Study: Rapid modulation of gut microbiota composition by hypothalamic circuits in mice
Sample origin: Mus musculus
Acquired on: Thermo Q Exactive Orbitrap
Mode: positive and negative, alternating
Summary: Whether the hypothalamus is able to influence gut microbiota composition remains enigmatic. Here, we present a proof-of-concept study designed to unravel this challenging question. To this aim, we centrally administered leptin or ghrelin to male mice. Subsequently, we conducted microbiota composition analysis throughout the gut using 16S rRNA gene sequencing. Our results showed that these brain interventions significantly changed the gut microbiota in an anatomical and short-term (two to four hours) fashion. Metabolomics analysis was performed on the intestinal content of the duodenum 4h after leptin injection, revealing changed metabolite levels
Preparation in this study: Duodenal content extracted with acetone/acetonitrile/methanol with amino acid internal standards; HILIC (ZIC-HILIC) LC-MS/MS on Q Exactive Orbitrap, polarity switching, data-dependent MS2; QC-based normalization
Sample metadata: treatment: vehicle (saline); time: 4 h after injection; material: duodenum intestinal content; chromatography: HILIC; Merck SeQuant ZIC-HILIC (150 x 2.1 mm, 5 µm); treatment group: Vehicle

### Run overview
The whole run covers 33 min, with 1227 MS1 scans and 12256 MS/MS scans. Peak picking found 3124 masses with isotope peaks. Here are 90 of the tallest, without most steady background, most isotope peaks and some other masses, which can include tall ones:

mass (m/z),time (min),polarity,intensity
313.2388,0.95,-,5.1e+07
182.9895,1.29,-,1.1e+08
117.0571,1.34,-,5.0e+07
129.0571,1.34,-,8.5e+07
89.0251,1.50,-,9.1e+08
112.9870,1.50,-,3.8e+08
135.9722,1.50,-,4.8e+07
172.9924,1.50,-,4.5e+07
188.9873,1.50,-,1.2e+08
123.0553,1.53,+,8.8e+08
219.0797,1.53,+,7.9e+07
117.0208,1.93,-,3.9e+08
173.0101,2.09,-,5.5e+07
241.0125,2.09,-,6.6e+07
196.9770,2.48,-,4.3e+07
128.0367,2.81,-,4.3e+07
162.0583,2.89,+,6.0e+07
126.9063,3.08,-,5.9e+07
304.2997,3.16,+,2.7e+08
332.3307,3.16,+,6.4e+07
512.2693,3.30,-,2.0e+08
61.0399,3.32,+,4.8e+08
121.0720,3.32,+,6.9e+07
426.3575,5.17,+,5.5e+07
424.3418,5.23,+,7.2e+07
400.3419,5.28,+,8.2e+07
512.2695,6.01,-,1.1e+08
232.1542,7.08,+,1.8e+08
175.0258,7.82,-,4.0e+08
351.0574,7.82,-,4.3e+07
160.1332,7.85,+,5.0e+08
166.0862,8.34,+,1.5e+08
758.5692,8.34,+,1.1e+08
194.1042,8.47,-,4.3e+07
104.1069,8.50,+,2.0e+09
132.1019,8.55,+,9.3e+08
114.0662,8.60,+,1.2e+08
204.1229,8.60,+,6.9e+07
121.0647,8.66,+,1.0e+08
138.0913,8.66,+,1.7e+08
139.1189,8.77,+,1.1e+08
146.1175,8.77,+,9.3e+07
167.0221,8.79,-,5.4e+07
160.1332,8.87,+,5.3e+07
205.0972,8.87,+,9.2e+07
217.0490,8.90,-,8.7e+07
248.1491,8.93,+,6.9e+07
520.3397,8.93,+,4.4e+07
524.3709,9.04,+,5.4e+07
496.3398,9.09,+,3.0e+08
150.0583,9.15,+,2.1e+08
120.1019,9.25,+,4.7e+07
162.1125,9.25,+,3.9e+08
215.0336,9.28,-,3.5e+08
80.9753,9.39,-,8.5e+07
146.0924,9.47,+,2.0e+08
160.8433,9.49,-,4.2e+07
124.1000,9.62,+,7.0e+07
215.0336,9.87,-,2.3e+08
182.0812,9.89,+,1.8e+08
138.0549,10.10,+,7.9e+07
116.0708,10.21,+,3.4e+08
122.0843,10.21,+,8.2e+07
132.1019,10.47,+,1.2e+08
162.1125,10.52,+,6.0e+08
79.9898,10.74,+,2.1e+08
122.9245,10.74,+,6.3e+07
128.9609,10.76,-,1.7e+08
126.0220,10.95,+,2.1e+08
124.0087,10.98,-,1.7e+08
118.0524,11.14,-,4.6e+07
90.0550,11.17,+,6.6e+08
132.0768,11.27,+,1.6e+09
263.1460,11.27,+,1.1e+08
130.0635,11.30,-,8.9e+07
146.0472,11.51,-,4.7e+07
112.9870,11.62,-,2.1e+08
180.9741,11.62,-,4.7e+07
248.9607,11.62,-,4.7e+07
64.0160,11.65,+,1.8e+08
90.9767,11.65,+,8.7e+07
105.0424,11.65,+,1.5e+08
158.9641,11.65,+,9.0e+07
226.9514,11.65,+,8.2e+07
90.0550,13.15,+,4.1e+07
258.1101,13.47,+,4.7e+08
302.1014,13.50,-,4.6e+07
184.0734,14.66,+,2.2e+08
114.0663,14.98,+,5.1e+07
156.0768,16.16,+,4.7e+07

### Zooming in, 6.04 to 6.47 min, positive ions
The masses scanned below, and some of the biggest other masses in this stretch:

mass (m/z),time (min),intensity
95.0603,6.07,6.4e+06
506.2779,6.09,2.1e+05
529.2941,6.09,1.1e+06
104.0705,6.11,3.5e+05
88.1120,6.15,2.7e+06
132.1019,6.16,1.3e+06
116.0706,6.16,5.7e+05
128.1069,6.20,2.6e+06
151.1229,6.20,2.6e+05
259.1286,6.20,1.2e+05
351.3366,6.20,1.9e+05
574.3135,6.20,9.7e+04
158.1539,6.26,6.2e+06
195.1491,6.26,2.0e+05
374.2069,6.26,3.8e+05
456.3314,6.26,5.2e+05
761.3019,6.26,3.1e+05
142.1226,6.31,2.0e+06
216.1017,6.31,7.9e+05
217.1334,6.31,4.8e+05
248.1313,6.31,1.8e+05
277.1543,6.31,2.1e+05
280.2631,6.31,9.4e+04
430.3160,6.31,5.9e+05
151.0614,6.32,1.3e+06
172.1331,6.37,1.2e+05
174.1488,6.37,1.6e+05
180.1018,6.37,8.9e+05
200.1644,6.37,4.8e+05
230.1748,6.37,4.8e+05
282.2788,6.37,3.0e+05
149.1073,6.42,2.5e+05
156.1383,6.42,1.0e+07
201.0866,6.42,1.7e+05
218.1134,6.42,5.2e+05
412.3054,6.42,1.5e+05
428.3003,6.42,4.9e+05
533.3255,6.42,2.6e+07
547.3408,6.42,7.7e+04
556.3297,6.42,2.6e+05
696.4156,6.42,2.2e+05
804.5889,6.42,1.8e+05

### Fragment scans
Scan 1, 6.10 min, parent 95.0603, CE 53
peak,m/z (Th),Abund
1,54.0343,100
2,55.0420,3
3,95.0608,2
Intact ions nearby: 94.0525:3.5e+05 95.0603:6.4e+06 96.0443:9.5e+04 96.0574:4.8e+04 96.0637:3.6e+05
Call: Ion formula C5H7N2+; adduct and structure open. May be an in-source fragment. (p = 1.00).
Assigned peaks: 54.0343 C3H4N+ | 95.0608 C5H7N2+ (precursor)

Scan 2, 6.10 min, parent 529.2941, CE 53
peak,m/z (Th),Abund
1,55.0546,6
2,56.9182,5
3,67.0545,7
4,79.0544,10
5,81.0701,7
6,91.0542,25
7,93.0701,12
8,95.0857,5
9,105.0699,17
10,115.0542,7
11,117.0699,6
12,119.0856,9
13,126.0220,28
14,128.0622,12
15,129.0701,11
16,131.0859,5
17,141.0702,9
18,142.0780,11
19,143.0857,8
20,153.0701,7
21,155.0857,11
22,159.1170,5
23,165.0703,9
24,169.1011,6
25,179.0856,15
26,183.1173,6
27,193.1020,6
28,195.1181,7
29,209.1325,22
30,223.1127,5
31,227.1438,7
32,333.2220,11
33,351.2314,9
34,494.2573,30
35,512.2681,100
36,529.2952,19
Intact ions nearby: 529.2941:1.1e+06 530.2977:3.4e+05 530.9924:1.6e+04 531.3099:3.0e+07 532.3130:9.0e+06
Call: Ion formula probably C26H45N2O7S+. (p = 0.52).
Assigned peaks: 55.0546 C4H7+ | 67.0545 C5H7+ | 79.0544 C6H7+ | 81.0701 C6H9+ | 91.0542 C7H7+ | 93.0701 C7H9+ | 95.0857 C7H11+ | 105.0699 C8H9+ | 115.0542 C9H7+ | 117.0699 C9H9+ | 119.0856 C9H11+ | 126.0220 C2H8NO3S+ | 128.0622 C10H8+• | 129.0701 C10H9+ | 131.0859 C10H11+ | 141.0702 C11H9+ | 142.0780 C11H10+• | 143.0857 C11H11+ | 155.0857 C12H11+ | 159.1170 C12H15+ | 169.1011 C13H13+ | 183.1173 C14H15+ | 193.1020 C15H13+ | 223.1127 C16H15O+ | 227.1438 C16H19O+ | 494.2573 C26H40NO6S+ | 512.2681 C26H42NO7S+ | 529.2952 C26H45N2O7S+ (precursor)

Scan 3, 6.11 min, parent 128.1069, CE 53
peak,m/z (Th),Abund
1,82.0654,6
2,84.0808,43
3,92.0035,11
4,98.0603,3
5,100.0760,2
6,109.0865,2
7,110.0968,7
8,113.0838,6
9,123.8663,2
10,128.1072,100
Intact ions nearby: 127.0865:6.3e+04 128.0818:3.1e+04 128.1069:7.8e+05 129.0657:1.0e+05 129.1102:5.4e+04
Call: Ion formula C7H14NO+; adduct and structure open. (p = 0.99).
Assigned peaks: 82.0654 C5H8N+ | 84.0808 C5H10N+ | 98.0603 C5H8NO+ | 100.0760 C5H10NO+ | 110.0968 C7H12N+ | 128.1072 C7H14NO+ (precursor)

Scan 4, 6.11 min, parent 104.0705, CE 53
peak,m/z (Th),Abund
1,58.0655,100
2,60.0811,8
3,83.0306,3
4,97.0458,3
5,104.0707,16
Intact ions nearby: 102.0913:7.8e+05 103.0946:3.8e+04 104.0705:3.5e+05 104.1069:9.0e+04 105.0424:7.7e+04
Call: Ion formula C4H10NO2+; adduct and structure open. (p = 1.00). Likely class: Carboxylic acids and derivatives.
Chance of each structure for C4H9NO2 [M+H]+: Dimethylglycine, CN(C)CC(=O)O 7% | N-Ethylglycine, CCNCC(=O)O 5% | 2-aminobutyric acid, CCC(N)C(=O)O 4% | 3-amino-1-hydroxybutan-2-one, CC(N)C(=O)CO 3% | something else 81%
Assigned peaks: 58.0655 C3H8N+ | 60.0811 C3H10N+ | 104.0707 C4H10NO2+ (precursor)

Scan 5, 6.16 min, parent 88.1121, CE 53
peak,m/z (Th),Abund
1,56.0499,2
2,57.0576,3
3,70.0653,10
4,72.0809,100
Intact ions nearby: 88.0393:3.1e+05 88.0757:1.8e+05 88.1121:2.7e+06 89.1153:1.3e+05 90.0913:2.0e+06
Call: Ion formula C5H14N+; adduct and structure open. (p = 0.99). Likely class: Organonitrogen compounds.
Chance of each structure for C5H13N [M+H]+: N,N-Dimethylisopropylamine, CC(C)N(C)C 7% | N,N-dimethylpropan-1-amine, CCCN(C)C 4% | something else 89%
Assigned peaks: 72.0809 C4H10N+

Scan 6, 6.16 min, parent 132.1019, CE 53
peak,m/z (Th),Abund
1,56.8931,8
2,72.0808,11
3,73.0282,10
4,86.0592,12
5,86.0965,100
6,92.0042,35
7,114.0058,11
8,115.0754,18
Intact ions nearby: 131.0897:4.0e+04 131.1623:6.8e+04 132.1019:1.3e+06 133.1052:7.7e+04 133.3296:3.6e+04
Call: Ion C6H14NO2+, likely [M+H]+ of C6H13NO2; structure open. (p = 0.95). Likely class: Carboxylic acids and derivatives.
Chance of each structure for C6H13NO2 [M+H]+: Leucine, CC(C)CC(N)C(=O)O 25% | Isoleucine, CCC(C)C(N)C(=O)O 4% | something else 71%
Assigned peaks: 72.0808 C4H10N+ | 73.0282 C3H5O2+ | 86.0592 C4H8NO+ | 86.0965 C5H12N+ | 115.0754 C6H11O2+

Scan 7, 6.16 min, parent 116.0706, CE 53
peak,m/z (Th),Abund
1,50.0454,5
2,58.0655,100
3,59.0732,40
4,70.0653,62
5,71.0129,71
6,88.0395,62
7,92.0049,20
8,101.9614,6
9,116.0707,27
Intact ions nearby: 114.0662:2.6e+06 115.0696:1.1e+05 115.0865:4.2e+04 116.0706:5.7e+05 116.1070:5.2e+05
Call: Ion C5H10NO2+, likely [M+H]+ of C5H9NO2; structure open. (p = 0.94).
Assigned peaks: 58.0655 C3H8N+ | 70.0653 C4H8N+ | 71.0129 C3H3O2+ | 88.0395 C3H6NO2+ | 116.0707 C5H10NO2+ (precursor)

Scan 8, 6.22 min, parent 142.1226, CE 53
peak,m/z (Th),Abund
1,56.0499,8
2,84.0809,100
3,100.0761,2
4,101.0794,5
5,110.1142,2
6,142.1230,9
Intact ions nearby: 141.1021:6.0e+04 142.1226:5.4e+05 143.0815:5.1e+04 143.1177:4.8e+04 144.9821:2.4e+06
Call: Ion C8H16NO+, likely [M+H]+ of C8H15NO; structure open. (p = 0.96).
Chance of each structure for C8H15NO [M+H]+: Pelletierine, CC(=O)CC1CCCCN1 42% | Hygrine, CC(=O)CC1CCCN1C 7% | 3-prop-2-enoxypiperidine, C=CCOC1CCCNC1 5% | something else 46%
Assigned peaks: 56.0499 C3H6N+ | 84.0809 C5H10N+ | 142.1230 C8H16NO+ (precursor)

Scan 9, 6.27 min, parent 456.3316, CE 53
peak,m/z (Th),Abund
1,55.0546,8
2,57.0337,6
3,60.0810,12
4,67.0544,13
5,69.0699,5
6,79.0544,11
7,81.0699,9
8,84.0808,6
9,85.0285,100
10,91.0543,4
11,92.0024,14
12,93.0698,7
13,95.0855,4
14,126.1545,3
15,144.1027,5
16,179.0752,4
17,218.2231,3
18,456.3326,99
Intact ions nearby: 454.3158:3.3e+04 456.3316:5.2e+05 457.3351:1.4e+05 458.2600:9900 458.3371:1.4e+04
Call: Level 3: CAR 18:2;O2 | C25H45NO6 | [M+H]+. The places of the oxygens and of any double bond are not determined.
Assigned peaks: 55.0546 C4H7+ | 57.0337 C3H5O+ | 60.0810 C3H10N+ | 67.0544 C5H7+ | 69.0699 C5H9+ | 79.0544 C6H7+ | 81.0699 C6H9+ | 84.0808 C5H10N+ | 85.0285 C4H5O2+ | 91.0543 C7H7+ | 93.0698 C7H9+ | 144.1027 C7H14NO2+ | 456.3326 C25H46NO6+ (precursor)

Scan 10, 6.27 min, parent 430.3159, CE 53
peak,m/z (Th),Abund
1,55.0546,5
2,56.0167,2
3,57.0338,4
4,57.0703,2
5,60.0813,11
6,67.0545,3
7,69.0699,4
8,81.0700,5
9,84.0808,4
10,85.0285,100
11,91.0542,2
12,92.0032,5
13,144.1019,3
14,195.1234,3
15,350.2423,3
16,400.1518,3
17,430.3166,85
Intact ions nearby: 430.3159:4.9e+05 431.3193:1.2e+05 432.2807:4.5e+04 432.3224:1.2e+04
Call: Lipid: CAR 16:1;O2 (C23H43NO6, [M+H]+). Only the carbons, unsaturation and extra oxygens of the chain are known.
Assigned peaks: 55.0546 C4H7+ | 57.0338 C3H5O+ | 60.0813 C3H10N+ | 81.0700 C6H9+ | 85.0285 C4H5O2+ | 430.3166 C23H44NO6+ (precursor)

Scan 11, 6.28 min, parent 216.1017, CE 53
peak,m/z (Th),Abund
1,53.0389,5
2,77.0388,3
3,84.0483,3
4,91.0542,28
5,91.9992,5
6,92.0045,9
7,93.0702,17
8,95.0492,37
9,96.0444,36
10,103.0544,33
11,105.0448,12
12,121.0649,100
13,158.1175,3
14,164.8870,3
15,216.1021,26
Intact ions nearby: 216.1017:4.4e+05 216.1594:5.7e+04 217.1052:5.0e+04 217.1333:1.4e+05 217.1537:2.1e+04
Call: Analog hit: FA 8:2;O amide of tyramine | [M+H-H2O]+ | delta -42.0470 | -C3H6. That gives C13H14NO2+. Treat the relationship as a lead only.
Assigned peaks: 53.0389 C4H5+ | 77.0388 C6H5+ | 91.0542 C7H7+ | 93.0702 C7H9+ | 95.0492 C6H7O+ | 96.0444 C5H6NO+ | 103.0544 C8H7+ | 121.0649 C8H9O+ | 216.1021 C13H14NO2+ (precursor)

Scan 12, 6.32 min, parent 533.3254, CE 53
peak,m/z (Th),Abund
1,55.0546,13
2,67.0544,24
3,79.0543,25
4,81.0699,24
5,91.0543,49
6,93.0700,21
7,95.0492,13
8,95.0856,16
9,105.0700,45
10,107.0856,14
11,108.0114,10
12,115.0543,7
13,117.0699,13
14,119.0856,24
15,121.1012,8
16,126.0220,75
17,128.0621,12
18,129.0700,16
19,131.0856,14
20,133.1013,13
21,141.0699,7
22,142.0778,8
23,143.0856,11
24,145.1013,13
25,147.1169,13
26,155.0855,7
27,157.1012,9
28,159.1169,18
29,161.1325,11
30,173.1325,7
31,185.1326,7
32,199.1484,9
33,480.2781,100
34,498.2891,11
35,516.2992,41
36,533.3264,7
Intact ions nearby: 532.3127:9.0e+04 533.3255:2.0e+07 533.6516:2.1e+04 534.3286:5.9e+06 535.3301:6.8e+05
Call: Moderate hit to Taurocholic acid, CC(CCC(=O)NCCS(=O)(=O)O)C1CCC2C3C(O)CC4CC(O)CCC4(C)C3CC(O)C12C; C26H45NO7S as [M+NH4]+. The formula is firmer than the structure.
Assigned peaks: 55.0546 C4H7+ | 67.0544 C5H7+ | 79.0543 C6H7+ | 81.0699 C6H9+ | 91.0543 C7H7+ | 93.0700 C7H9+ | 95.0856 C7H11+ | 105.0700 C8H9+ | 107.0856 C8H11+ | 119.0856 C9H11+ | 121.1012 C9H13+ | 126.0220 C2H8NO3S+ | 131.0856 C10H11+ | 133.1013 C10H13+ | 143.0856 C11H11+ | 145.1013 C11H13+ | 147.1169 C11H15+ | 157.1012 C12H13+ | 159.1169 C12H15+ | 161.1325 C12H17+ | 173.1325 C13H17+ | 185.1326 C14H17+ | 199.1484 C15H19+ | 480.2781 C26H42NO5S+ | 498.2891 C26H44NO6S+ | 533.3264 C26H49N2O7S+ (precursor)

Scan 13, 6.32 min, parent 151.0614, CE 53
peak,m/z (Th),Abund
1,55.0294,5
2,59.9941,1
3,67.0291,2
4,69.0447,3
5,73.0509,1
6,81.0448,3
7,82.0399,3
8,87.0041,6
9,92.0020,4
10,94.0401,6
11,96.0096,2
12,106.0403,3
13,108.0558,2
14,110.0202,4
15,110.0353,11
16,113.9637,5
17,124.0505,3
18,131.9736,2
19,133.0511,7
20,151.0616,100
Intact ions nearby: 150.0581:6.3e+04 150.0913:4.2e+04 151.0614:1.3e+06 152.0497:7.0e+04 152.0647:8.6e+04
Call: Ion formula C6H7N4O+; adduct and structure open. (p = 1.00).
Assigned peaks: 55.0294 C2H3N2+ | 67.0291 C3H3N2+ | 69.0447 C3H5N2+ | 81.0448 C4H5N2+ | 82.0399 C3H4N3+ | 94.0401 C4H4N3+ | 106.0403 C5H4N3+ | 108.0558 C5H6N3+ | 110.0353 C4H4N3O+ | 124.0505 C5H6N3O+ | 133.0511 C6H5N4+ | 151.0616 C6H7N4O+ (precursor)

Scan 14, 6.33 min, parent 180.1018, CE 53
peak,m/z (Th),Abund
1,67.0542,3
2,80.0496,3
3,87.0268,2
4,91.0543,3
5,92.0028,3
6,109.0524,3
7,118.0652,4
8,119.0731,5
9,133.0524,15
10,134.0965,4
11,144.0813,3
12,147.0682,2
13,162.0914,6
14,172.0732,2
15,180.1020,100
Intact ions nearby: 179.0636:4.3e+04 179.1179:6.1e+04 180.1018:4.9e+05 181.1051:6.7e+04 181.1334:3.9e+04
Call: Ion C10H14NO2+, likely [M+H]+ of C10H13NO2; structure open. (p = 0.78).
Assigned peaks: 67.0542 C5H7+ | 80.0496 C5H6N+ | 91.0543 C7H7+ | 109.0524 C6H7NO+• | 118.0652 C8H8N+ | 119.0731 C8H9N+• | 133.0524 C8H7NO+• | 134.0965 C9H12N+ | 144.0813 C10H10N+ | 147.0682 C9H9NO+• | 162.0914 C10H12NO+ | 180.1020 C10H14NO2+ (precursor)

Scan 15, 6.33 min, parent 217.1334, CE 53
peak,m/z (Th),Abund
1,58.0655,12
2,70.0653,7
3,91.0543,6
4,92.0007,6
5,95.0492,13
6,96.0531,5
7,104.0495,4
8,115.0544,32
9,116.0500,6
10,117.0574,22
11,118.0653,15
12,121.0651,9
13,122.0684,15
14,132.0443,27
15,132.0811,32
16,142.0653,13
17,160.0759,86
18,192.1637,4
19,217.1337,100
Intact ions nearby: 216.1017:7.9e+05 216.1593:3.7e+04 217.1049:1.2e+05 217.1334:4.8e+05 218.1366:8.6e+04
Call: Ion C13H17N2O+, likely [M+H]+ of C13H16N2O; structure open. (p = 0.86).
Chance of each structure for C13H16N2O [M+H]+: 2'-ethylspiro[1H-indole-3,3'-pyrrolidine]-2-one, CCC1NCCC12C(=O)Nc1ccccc12 5% | CC1N(C)CCC12C(=O)Nc1ccccc12 (in silico) 4% | 2',2'-dimethylspiro[1H-indole-3,3'-pyrrolidine]-2-one, CC1(C)NCCC12C(=O)Nc1ccccc12 4% | 1'-ethylspiro[1H-indole-3,3'-pyrrolidine]-2-one, CCN1CCC2(C1)C(=O)Nc1ccccc12 3% | something else 84%
Assigned peaks: 58.0655 C3H8N+ | 70.0653 C4H8N+ | 91.0543 C7H7+ | 95.0492 C6H7O+ | 104.0495 C7H6N+ | 115.0544 C9H7+ | 116.0500 C8H6N+ | 117.0574 C8H7N+• | 118.0653 C8H8N+ | 121.0651 C8H9O+ | 132.0443 C8H6NO+ | 132.0811 C9H10N+ | 142.0653 C10H8N+ | 160.0759 C10H10NO+ | 217.1337 C13H17N2O+ (precursor)

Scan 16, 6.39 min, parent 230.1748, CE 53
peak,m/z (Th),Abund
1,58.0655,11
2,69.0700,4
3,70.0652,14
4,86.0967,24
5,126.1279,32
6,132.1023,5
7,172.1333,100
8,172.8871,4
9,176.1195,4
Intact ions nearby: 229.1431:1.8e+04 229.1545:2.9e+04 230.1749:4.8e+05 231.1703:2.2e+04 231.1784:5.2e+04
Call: Ion C12H24NO3+, likely [M+H]+ of C12H23NO3; structure open. (p = 0.93).
Chance of each structure for C12H23NO3 [M+H]+: 4-methyl-2-[(2-methyl-4-oxopentan-2-yl)amino]pentanoic acid, CC(=O)CC(C)(C)NC(CC(C)C)C(=O)O 8% | CCC(C)C(NC(C)(C)CC(C)=O)C(=O)O (in silico) 5% | something else 87%
Assigned peaks: 58.0655 C3H8N+ | 70.0652 C4H8N+ | 86.0967 C5H12N+ | 126.1279 C8H16N+ | 132.1023 C6H14NO2+ | 172.1333 C9H18NO2+

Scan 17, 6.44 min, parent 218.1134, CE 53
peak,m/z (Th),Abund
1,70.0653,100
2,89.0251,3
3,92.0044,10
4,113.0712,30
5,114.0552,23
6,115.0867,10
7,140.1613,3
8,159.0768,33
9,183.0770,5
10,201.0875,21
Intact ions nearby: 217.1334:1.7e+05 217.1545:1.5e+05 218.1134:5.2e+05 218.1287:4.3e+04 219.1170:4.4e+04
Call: Putatively Acetylcitrulline (C8H15N3O4, [M+H]+): CC(=O)NC(CCCNC(N)=O)C(=O)O.
Assigned peaks: 70.0653 C4H8N+ | 113.0712 C5H9N2O+ | 114.0552 C5H8NO2+ | 115.0867 C5H11N2O+ | 159.0768 C6H11N2O3+ from *C(CCCNC(N)=O)C(=O)O | 183.0770 C8H11N2O3+ | 201.0875 C8H13N2O4+

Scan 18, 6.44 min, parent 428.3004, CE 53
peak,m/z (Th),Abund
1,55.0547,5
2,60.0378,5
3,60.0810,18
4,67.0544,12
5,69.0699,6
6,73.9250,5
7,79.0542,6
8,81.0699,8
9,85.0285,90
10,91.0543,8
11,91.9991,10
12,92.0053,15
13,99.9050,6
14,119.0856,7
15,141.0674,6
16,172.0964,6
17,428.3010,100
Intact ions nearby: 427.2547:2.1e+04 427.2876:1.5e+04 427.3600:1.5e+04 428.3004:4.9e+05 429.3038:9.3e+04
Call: CAR 16:2;O2, C23H41NO6, [M+H]+; acylcarnitine by its class-specific fragments.
Assigned peaks: 55.0547 C4H7+ | 60.0810 C3H10N+ | 67.0544 C5H7+ | 69.0699 C5H9+ | 79.0542 C6H7+ | 81.0699 C6H9+ | 85.0285 C4H5O2+ | 91.0543 C7H7+ | 119.0856 C9H11+ | 172.0964 C8H14NO3+ | 428.3010 C23H42NO6+ (precursor)

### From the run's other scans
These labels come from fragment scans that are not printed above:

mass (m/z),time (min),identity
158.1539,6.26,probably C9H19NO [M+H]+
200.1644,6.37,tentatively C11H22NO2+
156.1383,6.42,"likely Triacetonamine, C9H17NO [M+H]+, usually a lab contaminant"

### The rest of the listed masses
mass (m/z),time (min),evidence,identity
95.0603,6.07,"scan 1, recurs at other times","C5H7N2+ (perhaps background, or a peak's tail)"
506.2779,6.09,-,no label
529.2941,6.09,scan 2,tentatively C26H45N2O7S+
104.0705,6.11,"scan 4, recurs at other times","C4H10NO2+ (perhaps background, or a peak's tail)"
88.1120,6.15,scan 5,C5H14N+
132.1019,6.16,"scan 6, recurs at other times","probably C6H13NO2 [M+H]+ (perhaps background, or a peak's tail)"
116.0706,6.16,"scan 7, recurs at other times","probably C5H9NO2 [M+H]+ (perhaps background, or a peak's tail)"
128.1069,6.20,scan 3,C7H14NO+
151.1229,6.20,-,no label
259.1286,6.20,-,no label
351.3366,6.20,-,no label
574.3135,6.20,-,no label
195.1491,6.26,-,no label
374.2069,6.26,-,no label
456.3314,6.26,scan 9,"CAR 18:2;O2, C25H45NO6 [M+H]+"
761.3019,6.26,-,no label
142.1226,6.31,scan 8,probably C8H15NO [M+H]+
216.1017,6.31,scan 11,C13H14NO2+
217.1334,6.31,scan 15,probably C13H16N2O [M+H]+
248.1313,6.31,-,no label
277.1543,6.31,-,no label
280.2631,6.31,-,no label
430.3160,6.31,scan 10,"CAR 16:1;O2, C23H43NO6 [M+H]+"
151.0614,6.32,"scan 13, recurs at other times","C6H7N4O+ (perhaps background, or a peak's tail)"
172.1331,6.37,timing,probably an in-source fragment of the molecule that gives 230.1748 (C12H23NO3)
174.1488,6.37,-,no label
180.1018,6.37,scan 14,probably C10H13NO2 [M+H]+
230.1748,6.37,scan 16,probably C12H23NO3 [M+H]+
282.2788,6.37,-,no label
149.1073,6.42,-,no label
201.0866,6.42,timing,probably [M+H-NH3]+ of the molecule that gives 218.1134 (putatively Acetylcitrulline)
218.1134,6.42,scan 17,"putatively Acetylcitrulline, C8H15N3O4 [M+H]+"
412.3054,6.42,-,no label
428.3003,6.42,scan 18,"CAR 16:2;O2, C23H41NO6 [M+H]+"
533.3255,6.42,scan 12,"tentatively Taurocholic acid or an isomer, C26H45NO7S [M+NH4]+"
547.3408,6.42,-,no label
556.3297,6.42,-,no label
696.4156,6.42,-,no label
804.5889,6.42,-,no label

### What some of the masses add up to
- At 6.37 min, 2 masses probably come from one molecule, C12H23NO3: 230.1748 [M+H]+ and 172.1331 fragment.
- At 6.42 min, 2 masses probably come from one molecule, putatively Acetylcitrulline (C8H15N3O4): 218.1134 [M+H]+ and 201.0866 [M+H-NH3]+.